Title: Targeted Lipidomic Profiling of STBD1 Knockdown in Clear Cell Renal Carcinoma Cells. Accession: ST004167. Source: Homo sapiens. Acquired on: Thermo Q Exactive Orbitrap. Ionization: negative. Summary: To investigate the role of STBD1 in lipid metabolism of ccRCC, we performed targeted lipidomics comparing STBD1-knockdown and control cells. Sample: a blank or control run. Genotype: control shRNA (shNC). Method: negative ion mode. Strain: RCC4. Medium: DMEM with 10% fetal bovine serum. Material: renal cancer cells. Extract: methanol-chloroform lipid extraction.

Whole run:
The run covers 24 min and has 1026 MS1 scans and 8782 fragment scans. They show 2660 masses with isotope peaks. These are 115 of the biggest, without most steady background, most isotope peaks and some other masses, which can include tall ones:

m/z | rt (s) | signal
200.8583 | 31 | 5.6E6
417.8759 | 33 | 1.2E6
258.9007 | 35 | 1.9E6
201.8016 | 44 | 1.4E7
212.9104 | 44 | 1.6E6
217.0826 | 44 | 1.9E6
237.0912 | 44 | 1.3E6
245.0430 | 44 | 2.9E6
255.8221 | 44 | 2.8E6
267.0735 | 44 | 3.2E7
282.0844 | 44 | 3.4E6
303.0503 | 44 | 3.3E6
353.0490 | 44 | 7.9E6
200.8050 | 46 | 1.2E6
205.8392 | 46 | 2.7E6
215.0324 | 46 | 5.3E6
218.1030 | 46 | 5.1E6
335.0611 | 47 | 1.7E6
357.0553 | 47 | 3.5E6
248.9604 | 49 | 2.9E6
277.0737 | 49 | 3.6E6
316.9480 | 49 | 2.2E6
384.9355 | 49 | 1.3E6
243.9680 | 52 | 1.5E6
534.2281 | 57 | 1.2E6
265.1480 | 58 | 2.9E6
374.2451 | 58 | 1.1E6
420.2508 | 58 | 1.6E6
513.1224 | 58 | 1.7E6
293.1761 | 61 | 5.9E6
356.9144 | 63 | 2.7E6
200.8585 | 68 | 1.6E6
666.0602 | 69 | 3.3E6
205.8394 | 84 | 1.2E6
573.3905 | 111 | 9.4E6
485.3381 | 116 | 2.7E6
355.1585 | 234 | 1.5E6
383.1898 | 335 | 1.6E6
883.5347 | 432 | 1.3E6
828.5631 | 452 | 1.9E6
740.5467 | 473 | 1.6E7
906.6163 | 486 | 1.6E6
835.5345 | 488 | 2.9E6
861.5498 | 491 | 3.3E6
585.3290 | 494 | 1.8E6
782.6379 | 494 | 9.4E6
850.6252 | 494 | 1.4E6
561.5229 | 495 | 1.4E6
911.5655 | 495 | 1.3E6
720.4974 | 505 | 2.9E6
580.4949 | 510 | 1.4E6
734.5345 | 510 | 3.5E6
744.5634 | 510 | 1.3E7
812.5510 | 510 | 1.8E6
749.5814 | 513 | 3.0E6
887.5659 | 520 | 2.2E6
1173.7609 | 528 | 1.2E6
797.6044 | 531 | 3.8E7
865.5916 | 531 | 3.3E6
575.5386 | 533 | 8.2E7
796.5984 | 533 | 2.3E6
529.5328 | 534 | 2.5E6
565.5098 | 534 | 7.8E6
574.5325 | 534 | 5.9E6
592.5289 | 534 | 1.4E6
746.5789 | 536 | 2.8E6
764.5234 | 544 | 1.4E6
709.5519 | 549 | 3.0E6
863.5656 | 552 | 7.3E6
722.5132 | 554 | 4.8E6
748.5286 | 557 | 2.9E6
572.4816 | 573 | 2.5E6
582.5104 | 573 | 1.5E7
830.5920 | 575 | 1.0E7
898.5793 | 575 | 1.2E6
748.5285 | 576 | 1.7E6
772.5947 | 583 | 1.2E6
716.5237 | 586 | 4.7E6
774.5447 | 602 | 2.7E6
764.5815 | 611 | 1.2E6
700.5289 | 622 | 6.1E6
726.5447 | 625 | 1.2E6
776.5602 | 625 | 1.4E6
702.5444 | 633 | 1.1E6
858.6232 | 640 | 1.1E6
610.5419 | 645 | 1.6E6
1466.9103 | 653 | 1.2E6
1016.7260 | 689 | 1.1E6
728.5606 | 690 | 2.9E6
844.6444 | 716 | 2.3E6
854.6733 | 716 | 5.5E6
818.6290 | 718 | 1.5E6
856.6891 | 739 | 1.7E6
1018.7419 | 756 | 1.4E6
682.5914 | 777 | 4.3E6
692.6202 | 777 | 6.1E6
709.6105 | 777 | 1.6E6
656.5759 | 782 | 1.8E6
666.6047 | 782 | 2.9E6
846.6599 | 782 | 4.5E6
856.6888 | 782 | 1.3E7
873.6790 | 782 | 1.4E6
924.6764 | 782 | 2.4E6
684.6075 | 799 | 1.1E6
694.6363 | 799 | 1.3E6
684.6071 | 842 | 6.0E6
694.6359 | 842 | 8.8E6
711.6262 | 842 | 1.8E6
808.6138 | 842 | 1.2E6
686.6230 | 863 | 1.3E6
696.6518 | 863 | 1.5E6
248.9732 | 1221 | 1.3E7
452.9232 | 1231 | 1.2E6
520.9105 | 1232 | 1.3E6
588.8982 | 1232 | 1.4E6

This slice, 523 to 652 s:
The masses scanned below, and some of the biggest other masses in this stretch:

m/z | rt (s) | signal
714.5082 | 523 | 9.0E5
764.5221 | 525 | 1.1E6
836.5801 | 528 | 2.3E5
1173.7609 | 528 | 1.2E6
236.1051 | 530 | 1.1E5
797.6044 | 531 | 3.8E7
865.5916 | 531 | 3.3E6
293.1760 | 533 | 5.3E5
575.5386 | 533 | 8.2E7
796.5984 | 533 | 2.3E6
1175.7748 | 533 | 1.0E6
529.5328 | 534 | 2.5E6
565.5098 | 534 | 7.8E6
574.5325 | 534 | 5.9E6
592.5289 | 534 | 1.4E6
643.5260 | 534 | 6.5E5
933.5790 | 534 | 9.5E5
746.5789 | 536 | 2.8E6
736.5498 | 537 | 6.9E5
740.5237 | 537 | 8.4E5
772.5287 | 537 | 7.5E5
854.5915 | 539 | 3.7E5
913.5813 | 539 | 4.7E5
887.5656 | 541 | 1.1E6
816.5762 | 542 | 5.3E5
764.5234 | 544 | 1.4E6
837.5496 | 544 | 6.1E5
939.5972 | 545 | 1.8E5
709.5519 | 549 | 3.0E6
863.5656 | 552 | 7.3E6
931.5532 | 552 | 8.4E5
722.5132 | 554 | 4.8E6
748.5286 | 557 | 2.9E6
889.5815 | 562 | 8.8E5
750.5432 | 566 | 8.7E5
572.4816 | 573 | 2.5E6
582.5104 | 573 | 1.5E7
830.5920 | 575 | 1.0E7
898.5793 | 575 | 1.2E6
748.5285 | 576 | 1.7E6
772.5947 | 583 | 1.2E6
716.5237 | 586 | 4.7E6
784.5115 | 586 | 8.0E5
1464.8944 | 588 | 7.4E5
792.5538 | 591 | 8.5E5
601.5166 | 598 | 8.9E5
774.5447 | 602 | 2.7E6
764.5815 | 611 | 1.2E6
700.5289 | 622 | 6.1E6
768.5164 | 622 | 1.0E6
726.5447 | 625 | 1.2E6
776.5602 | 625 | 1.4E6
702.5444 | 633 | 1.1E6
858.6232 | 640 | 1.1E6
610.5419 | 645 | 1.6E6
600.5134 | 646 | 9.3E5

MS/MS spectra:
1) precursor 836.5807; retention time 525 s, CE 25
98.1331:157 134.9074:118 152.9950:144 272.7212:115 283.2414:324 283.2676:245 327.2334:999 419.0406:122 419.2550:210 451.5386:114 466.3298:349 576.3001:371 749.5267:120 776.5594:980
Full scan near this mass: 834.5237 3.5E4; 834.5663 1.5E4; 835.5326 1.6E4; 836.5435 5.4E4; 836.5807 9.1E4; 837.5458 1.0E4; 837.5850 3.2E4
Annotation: Tentatively the lipid PC O-38:6 (C46H82NO7P, [M+HCOO]-).
Peaks:
  152.9950 C3H6O5P-
  327.2334 C22H31O2-
  466.3298 C23H49NO6P-
  776.5594 C45H79NO7P- loss of C2H4O2

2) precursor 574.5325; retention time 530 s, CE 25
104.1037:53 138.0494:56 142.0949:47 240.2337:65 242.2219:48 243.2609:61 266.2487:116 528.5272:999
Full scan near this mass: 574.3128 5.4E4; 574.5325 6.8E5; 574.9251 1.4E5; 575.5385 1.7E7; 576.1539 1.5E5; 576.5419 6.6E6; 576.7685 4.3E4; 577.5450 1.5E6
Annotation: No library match. No confident formula. Mass differences fit CH2O2 to 528.5272.

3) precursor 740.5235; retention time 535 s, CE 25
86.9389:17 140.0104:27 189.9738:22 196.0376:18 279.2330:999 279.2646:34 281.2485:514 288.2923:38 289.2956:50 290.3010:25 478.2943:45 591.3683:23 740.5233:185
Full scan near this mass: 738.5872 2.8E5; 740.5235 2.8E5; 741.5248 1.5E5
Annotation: [M-H]- of PE 18:1_18:2, C41H76NO8P (rule-based lipid annotation). Chain lengths come from the fragments; sn-positions and double-bond positions are open.
Peaks:
  279.2330 C18H31O2-
  281.2485 C18H33O2-
  478.2943 C23H45NO7P-
  740.5233 C41H75NO8P- precursor

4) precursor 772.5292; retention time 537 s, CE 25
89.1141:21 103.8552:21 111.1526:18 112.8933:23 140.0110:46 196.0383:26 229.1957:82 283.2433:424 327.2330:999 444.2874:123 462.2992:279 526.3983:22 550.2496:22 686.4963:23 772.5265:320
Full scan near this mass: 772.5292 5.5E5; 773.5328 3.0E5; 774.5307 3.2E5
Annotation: Tentatively the lipid PE O-40:8 (C45H76NO7P, [M-H]-).
Peaks:
  140.0110 C2H7NO4P-
  229.1957 C17H25-
  283.2433 C21H31-
  327.2330 C22H31O2-
  444.2874 C23H43NO5P-
  462.2992 C23H45NO6P-
  772.5265 C45H75NO7P- precursor

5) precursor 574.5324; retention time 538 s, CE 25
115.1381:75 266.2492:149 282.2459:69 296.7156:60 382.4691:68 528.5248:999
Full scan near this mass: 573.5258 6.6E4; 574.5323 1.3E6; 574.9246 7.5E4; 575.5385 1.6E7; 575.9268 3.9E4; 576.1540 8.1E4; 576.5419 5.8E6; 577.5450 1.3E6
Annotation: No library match. No confident formula.

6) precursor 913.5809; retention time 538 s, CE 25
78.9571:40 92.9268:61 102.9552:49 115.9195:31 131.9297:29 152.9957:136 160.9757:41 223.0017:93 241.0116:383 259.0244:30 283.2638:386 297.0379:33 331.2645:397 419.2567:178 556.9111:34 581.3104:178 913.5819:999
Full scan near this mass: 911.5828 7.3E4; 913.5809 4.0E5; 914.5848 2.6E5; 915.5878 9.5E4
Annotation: Lipid: PI 18:0_22:4 (C49H87O13P, [M-H]-).
Peaks:
  152.9957 C3H6O5P-
  223.0017 C6H8O7P-
  241.0116 C6H10O8P-
  259.0244 C13H7O6-
  283.2638 C18H35O2-
  297.0379 C9H14O9P-
  331.2645 C22H35O2-
  419.2567 C21H40O6P-
  581.3104 C27H50O11P-
  913.5819 C49H86O13P- precursor

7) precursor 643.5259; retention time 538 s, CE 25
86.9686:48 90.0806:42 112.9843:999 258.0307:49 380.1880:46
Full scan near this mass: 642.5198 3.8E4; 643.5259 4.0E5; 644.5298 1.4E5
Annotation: Likely inorganic or metal-containing ion.

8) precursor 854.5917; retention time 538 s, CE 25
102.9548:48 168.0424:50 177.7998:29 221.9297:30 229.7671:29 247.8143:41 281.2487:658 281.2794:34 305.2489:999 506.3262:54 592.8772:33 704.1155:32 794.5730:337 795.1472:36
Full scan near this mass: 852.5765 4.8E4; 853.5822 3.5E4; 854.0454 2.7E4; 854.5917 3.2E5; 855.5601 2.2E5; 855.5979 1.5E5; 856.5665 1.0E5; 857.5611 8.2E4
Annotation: PC 18:1_20:3, C46H84NO8P, [M+HCOO]-; phosphatidylcholine by its class-specific fragments.
Peaks:
  168.0424 C4H11NO4P-
  281.2487 C18H33O2-
  305.2489 C20H33O2-
  506.3262 C25H49NO7P-

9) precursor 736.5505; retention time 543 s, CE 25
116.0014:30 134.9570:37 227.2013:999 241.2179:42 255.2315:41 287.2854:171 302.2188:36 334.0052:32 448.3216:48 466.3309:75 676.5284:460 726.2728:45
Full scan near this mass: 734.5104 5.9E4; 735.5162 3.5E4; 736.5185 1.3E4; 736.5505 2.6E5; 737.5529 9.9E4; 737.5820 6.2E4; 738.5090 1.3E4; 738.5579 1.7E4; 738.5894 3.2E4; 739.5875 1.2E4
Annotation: Tentatively the lipid PC O-30:0 (C38H78NO7P, [M+HCOO]-).
Peaks:
  227.2013 C14H27O2-
  241.2179 C15H29O2-
  466.3309 C23H49NO6P-
  676.5284 C37H75NO7P- loss of C2H4O2

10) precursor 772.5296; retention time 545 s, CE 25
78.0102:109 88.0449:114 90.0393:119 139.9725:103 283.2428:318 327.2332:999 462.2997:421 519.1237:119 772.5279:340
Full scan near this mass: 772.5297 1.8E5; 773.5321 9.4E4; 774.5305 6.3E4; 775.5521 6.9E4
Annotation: Tentatively the lipid PE O-40:8 (C45H76NO7P, [M-H]-).
Peaks:
  283.2428 C21H31-
  327.2332 C22H31O2-
  772.5279 C45H75NO7P- precursor

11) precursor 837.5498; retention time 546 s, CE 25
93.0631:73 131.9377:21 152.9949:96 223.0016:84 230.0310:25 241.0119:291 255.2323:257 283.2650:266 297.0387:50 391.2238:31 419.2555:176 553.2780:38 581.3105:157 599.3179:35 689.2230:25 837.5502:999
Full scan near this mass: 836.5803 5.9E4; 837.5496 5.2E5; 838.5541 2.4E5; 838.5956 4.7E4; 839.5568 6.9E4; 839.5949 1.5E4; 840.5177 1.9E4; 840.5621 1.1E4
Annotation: phosphatidylinositol; PI 16:0_18:0; C43H83O13P; [M-H]-. The spectrum gives chain length, not branching or attachment site.
Peaks:
  152.9949 C3H6O5P-
  223.0016 C6H8O7P-
  241.0119 C6H10O8P-
  255.2323 C16H31O2-
  283.2650 C18H35O2-
  297.0387 C9H14O9P-
  419.2555 C21H40O6P-
  553.2780 C25H46O11P-
  581.3105 C27H50O11P-
  837.5502 C43H82O13P- precursor

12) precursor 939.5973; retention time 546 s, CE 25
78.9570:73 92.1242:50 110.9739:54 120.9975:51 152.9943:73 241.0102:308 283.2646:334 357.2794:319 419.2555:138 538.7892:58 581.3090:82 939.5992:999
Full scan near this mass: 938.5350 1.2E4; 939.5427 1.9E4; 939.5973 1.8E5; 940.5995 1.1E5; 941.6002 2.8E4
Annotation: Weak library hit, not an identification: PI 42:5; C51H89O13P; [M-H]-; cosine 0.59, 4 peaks. No confident formula.

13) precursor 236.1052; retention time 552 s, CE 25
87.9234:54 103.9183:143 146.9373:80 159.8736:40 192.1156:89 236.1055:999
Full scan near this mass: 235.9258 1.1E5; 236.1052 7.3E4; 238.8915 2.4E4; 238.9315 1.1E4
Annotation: Likely inorganic or metal-containing ion. The spectrum may be mixed.

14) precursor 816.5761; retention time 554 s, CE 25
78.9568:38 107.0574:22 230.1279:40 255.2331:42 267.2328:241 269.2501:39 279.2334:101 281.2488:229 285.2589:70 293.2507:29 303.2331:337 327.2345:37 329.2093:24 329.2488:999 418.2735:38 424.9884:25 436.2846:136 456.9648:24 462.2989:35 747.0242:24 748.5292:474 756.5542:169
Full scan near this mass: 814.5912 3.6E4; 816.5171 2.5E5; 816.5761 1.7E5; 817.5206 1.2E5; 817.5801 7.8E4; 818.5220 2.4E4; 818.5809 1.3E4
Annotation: Best ion formula, uncertain: C44H83NO10P-.
Peaks:
  255.2331 C16H31O2-
  267.2328 C17H31O2-
  279.2334 C18H31O2-
  281.2488 C18H33O2-
  285.2589 C21H33-
  303.2331 C20H31O2-
  329.2488 C22H33O2-
  436.2846 C28H38NO3-
  748.5292 C43H75NO7P-
  756.5542 C42H79NO8P- loss of C2H4O2

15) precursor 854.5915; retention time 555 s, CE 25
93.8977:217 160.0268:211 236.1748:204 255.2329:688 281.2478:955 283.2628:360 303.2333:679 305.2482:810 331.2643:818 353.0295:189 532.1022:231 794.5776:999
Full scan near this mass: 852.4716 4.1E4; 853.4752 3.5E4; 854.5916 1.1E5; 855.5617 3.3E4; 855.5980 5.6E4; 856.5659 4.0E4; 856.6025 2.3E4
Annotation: The ion is C47H85NO10P-. Likely class: Glycerophospholipids.
Peaks:
  255.2329 C16H31O2-
  281.2478 C18H33O2-
  303.2333 C20H31O2-
  305.2482 C20H33O2-
  331.2643 C22H35O2-

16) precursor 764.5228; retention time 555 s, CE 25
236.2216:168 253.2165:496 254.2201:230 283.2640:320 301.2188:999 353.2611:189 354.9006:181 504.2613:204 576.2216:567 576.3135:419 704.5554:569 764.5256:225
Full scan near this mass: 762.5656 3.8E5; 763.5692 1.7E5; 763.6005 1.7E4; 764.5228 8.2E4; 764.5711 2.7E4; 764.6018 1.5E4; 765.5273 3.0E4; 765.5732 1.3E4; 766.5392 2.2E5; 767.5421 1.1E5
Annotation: The ion is C43H75NO8P-. A better scan would help confirm this.

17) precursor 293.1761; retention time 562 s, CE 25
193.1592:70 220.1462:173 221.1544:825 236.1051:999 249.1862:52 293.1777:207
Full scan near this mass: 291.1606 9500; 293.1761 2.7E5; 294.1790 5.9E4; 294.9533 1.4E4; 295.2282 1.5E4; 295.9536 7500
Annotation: The ion is C17H25O4-.
Peaks:
  193.1592 C13H21O- loss of C4H4O3
  220.1462 C14H20O2-•
  221.1544 C14H21O2- loss of C3H4O2
  236.1051 C13H16O4-•
  249.1862 C16H25O2- loss of CO2
  293.1777 C17H25O4- precursor

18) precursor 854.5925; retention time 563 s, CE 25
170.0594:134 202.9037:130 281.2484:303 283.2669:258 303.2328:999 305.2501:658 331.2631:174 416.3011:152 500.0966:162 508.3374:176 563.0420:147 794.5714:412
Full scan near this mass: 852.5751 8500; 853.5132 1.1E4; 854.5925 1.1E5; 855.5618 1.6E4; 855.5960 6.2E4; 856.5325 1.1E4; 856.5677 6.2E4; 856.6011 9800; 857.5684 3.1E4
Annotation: Lipid: PC 18:1_20:3 (C46H84NO8P, [M+HCOO]-).
Peaks:
  170.0594 C4H13NO4P-
  281.2484 C18H33O2-
  303.2328 C20H31O2-
  331.2631 C22H35O2-
  416.3011 C22H42NO6-
  794.5714 C45H81NO8P- loss of C2H4O2

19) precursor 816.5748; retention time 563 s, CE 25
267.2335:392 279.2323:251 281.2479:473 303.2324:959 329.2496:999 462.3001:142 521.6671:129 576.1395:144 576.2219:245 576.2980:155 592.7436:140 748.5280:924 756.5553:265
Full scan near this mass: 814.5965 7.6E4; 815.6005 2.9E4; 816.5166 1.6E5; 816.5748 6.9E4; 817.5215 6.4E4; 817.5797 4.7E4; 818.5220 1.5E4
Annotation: Best ion formula, uncertain: C44H83NO10P-.
Peaks:
  267.2335 C17H31O2-
  279.2323 C18H31O2-
  281.2479 C18H33O2-
  303.2324 C20H31O2-
  462.3001 C23H45NO6P-
  748.5280 C43H75NO7P-
  756.5553 C42H79NO8P- loss of C2H4O2

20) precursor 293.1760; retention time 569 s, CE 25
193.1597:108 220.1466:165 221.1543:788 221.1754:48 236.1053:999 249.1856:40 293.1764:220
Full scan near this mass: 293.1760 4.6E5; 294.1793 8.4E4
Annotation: The ion is C17H25O4-.
Peaks:
  193.1597 C13H21O- loss of C4H4O3
  220.1466 C14H20O2-•
  221.1543 C14H21O2- loss of C3H4O2
  236.1053 C13H16O4-•
  249.1856 C16H25O2- loss of CO2
  293.1764 C17H25O4- precursor

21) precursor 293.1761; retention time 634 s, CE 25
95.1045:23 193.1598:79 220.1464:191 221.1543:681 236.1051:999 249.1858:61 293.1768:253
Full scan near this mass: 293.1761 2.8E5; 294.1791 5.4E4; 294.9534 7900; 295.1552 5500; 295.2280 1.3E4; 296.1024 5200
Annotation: The ion is C17H25O4-.
Peaks:
  193.1598 C13H21O- loss of C4H4O3
  220.1464 C14H20O2-•
  221.1543 C14H21O2- loss of C3H4O2
  236.1051 C13H16O4-•
  249.1858 C16H25O2- loss of CO2
  293.1768 C17H25O4- precursor

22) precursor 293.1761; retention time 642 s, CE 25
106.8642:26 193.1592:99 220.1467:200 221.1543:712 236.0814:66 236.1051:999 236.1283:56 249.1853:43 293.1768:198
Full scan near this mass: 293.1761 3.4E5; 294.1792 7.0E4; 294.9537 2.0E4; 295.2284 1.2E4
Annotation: The ion is C17H25O4-.
Peaks:
  193.1592 C13H21O- loss of C4H4O3
  220.1467 C14H20O2-•
  221.1543 C14H21O2- loss of C3H4O2
  236.1051 C13H16O4-•
  249.1853 C16H25O2- loss of CO2
  293.1768 C17H25O4- precursor

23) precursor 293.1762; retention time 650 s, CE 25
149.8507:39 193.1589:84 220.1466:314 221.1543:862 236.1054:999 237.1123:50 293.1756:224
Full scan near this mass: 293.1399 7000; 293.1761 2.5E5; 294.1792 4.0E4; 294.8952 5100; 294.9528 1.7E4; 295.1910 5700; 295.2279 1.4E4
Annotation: Formula only (level 4): ion C17H25O4-; adduct uncertain.
Peaks:
  193.1589 C13H21O- loss of C4H4O3
  220.1466 C14H20O2-•
  221.1543 C14H21O2- loss of C3H4O2
  236.1054 C13H16O4-•
  237.1123 C13H17O4- loss of C4H8
  293.1756 C17H25O4- precursor

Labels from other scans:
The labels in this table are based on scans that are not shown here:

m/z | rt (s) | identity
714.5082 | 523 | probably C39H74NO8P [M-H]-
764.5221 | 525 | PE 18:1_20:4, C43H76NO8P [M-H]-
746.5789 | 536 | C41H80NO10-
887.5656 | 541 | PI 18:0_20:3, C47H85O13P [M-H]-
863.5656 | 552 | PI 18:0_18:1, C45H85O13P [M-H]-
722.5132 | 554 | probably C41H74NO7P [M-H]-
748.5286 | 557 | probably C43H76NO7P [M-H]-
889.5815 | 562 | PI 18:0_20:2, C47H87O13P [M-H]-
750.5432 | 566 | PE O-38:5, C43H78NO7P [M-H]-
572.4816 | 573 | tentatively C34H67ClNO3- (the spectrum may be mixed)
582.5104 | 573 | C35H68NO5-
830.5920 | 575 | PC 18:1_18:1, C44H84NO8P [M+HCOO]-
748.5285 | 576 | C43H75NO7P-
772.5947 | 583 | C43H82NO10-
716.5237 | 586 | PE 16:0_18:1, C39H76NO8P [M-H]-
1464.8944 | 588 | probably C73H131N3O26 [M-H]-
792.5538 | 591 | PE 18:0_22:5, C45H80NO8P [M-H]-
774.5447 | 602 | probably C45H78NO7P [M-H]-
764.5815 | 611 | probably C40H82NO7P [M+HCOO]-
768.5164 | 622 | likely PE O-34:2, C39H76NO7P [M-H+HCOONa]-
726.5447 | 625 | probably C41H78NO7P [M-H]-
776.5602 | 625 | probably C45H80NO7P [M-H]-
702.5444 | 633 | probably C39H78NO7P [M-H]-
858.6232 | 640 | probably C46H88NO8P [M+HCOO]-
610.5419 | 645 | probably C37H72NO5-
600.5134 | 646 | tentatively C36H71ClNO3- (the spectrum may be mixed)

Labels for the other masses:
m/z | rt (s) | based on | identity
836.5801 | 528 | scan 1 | tentatively PC O-38:6, C46H82NO7P [M+HCOO]-
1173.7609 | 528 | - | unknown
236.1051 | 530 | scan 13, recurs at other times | probably an inorganic or metal-containing ion (perhaps background, or a peak's tail)
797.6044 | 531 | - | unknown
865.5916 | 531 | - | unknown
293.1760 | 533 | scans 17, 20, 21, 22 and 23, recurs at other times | C17H25O4- (perhaps background, or a peak's tail)
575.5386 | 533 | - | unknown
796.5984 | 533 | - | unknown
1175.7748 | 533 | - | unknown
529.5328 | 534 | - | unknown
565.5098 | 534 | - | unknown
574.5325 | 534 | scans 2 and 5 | unknown
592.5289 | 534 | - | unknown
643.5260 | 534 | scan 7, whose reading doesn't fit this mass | unknown
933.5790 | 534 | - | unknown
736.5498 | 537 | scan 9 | tentatively PC O-30:0, C38H78NO7P [M+HCOO]-
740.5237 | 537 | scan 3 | PE 18:1_18:2, C41H76NO8P [M-H]-
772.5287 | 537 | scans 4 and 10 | tentatively PE O-40:8, C45H76NO7P [M-H]-
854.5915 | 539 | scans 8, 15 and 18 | PC 18:1_20:3, C46H84NO8P [M+HCOO]-
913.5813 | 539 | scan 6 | PI 18:0_22:4, C49H87O13P [M-H]-
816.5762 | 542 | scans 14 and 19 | tentatively C44H83NO10P-
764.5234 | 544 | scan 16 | probably C43H75NO8P-
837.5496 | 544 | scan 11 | PI 16:0_18:0, C43H83O13P [M-H]-
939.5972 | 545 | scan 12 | unknown
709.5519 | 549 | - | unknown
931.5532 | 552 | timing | probably [M-H+HCOONa]- of the molecule that gives 863.5656 (PI 18:0_18:1)
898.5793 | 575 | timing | probably [M+HCOO+HCOONa]- of the molecule that gives 830.5920 (PC 18:1_18:1)
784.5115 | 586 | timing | probably [M-H+HCOONa]- of the molecule that gives 716.5237 (PE 16:0_18:1)
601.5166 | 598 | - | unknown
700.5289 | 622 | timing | probably [M-H]- of the molecule that gives 768.5164 (likely PE O-34:2)

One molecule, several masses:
- At 552 s, 2 masses probably come from one molecule, PI 18:0_18:1 (C45H85O13P): 863.5656 [M-H]- and 931.5532 [M-H+HCOONa]-.
- At 575 s, 2 masses probably come from one molecule, PC 18:1_18:1 (C44H84NO8P): 830.5920 [M+HCOO]- and 898.5793 [M+HCOO+HCOONa]-.
- At 586 s, 2 masses probably come from one molecule, PE 16:0_18:1 (C39H76NO8P): 716.5237 [M-H]- and 784.5115 [M-H+HCOONa]-.
- At 622 s, 2 masses probably come from one molecule, likely PE O-34:2 (C39H76NO7P): 768.5164 [M-H+HCOONa]- and 700.5289 [M-H]-.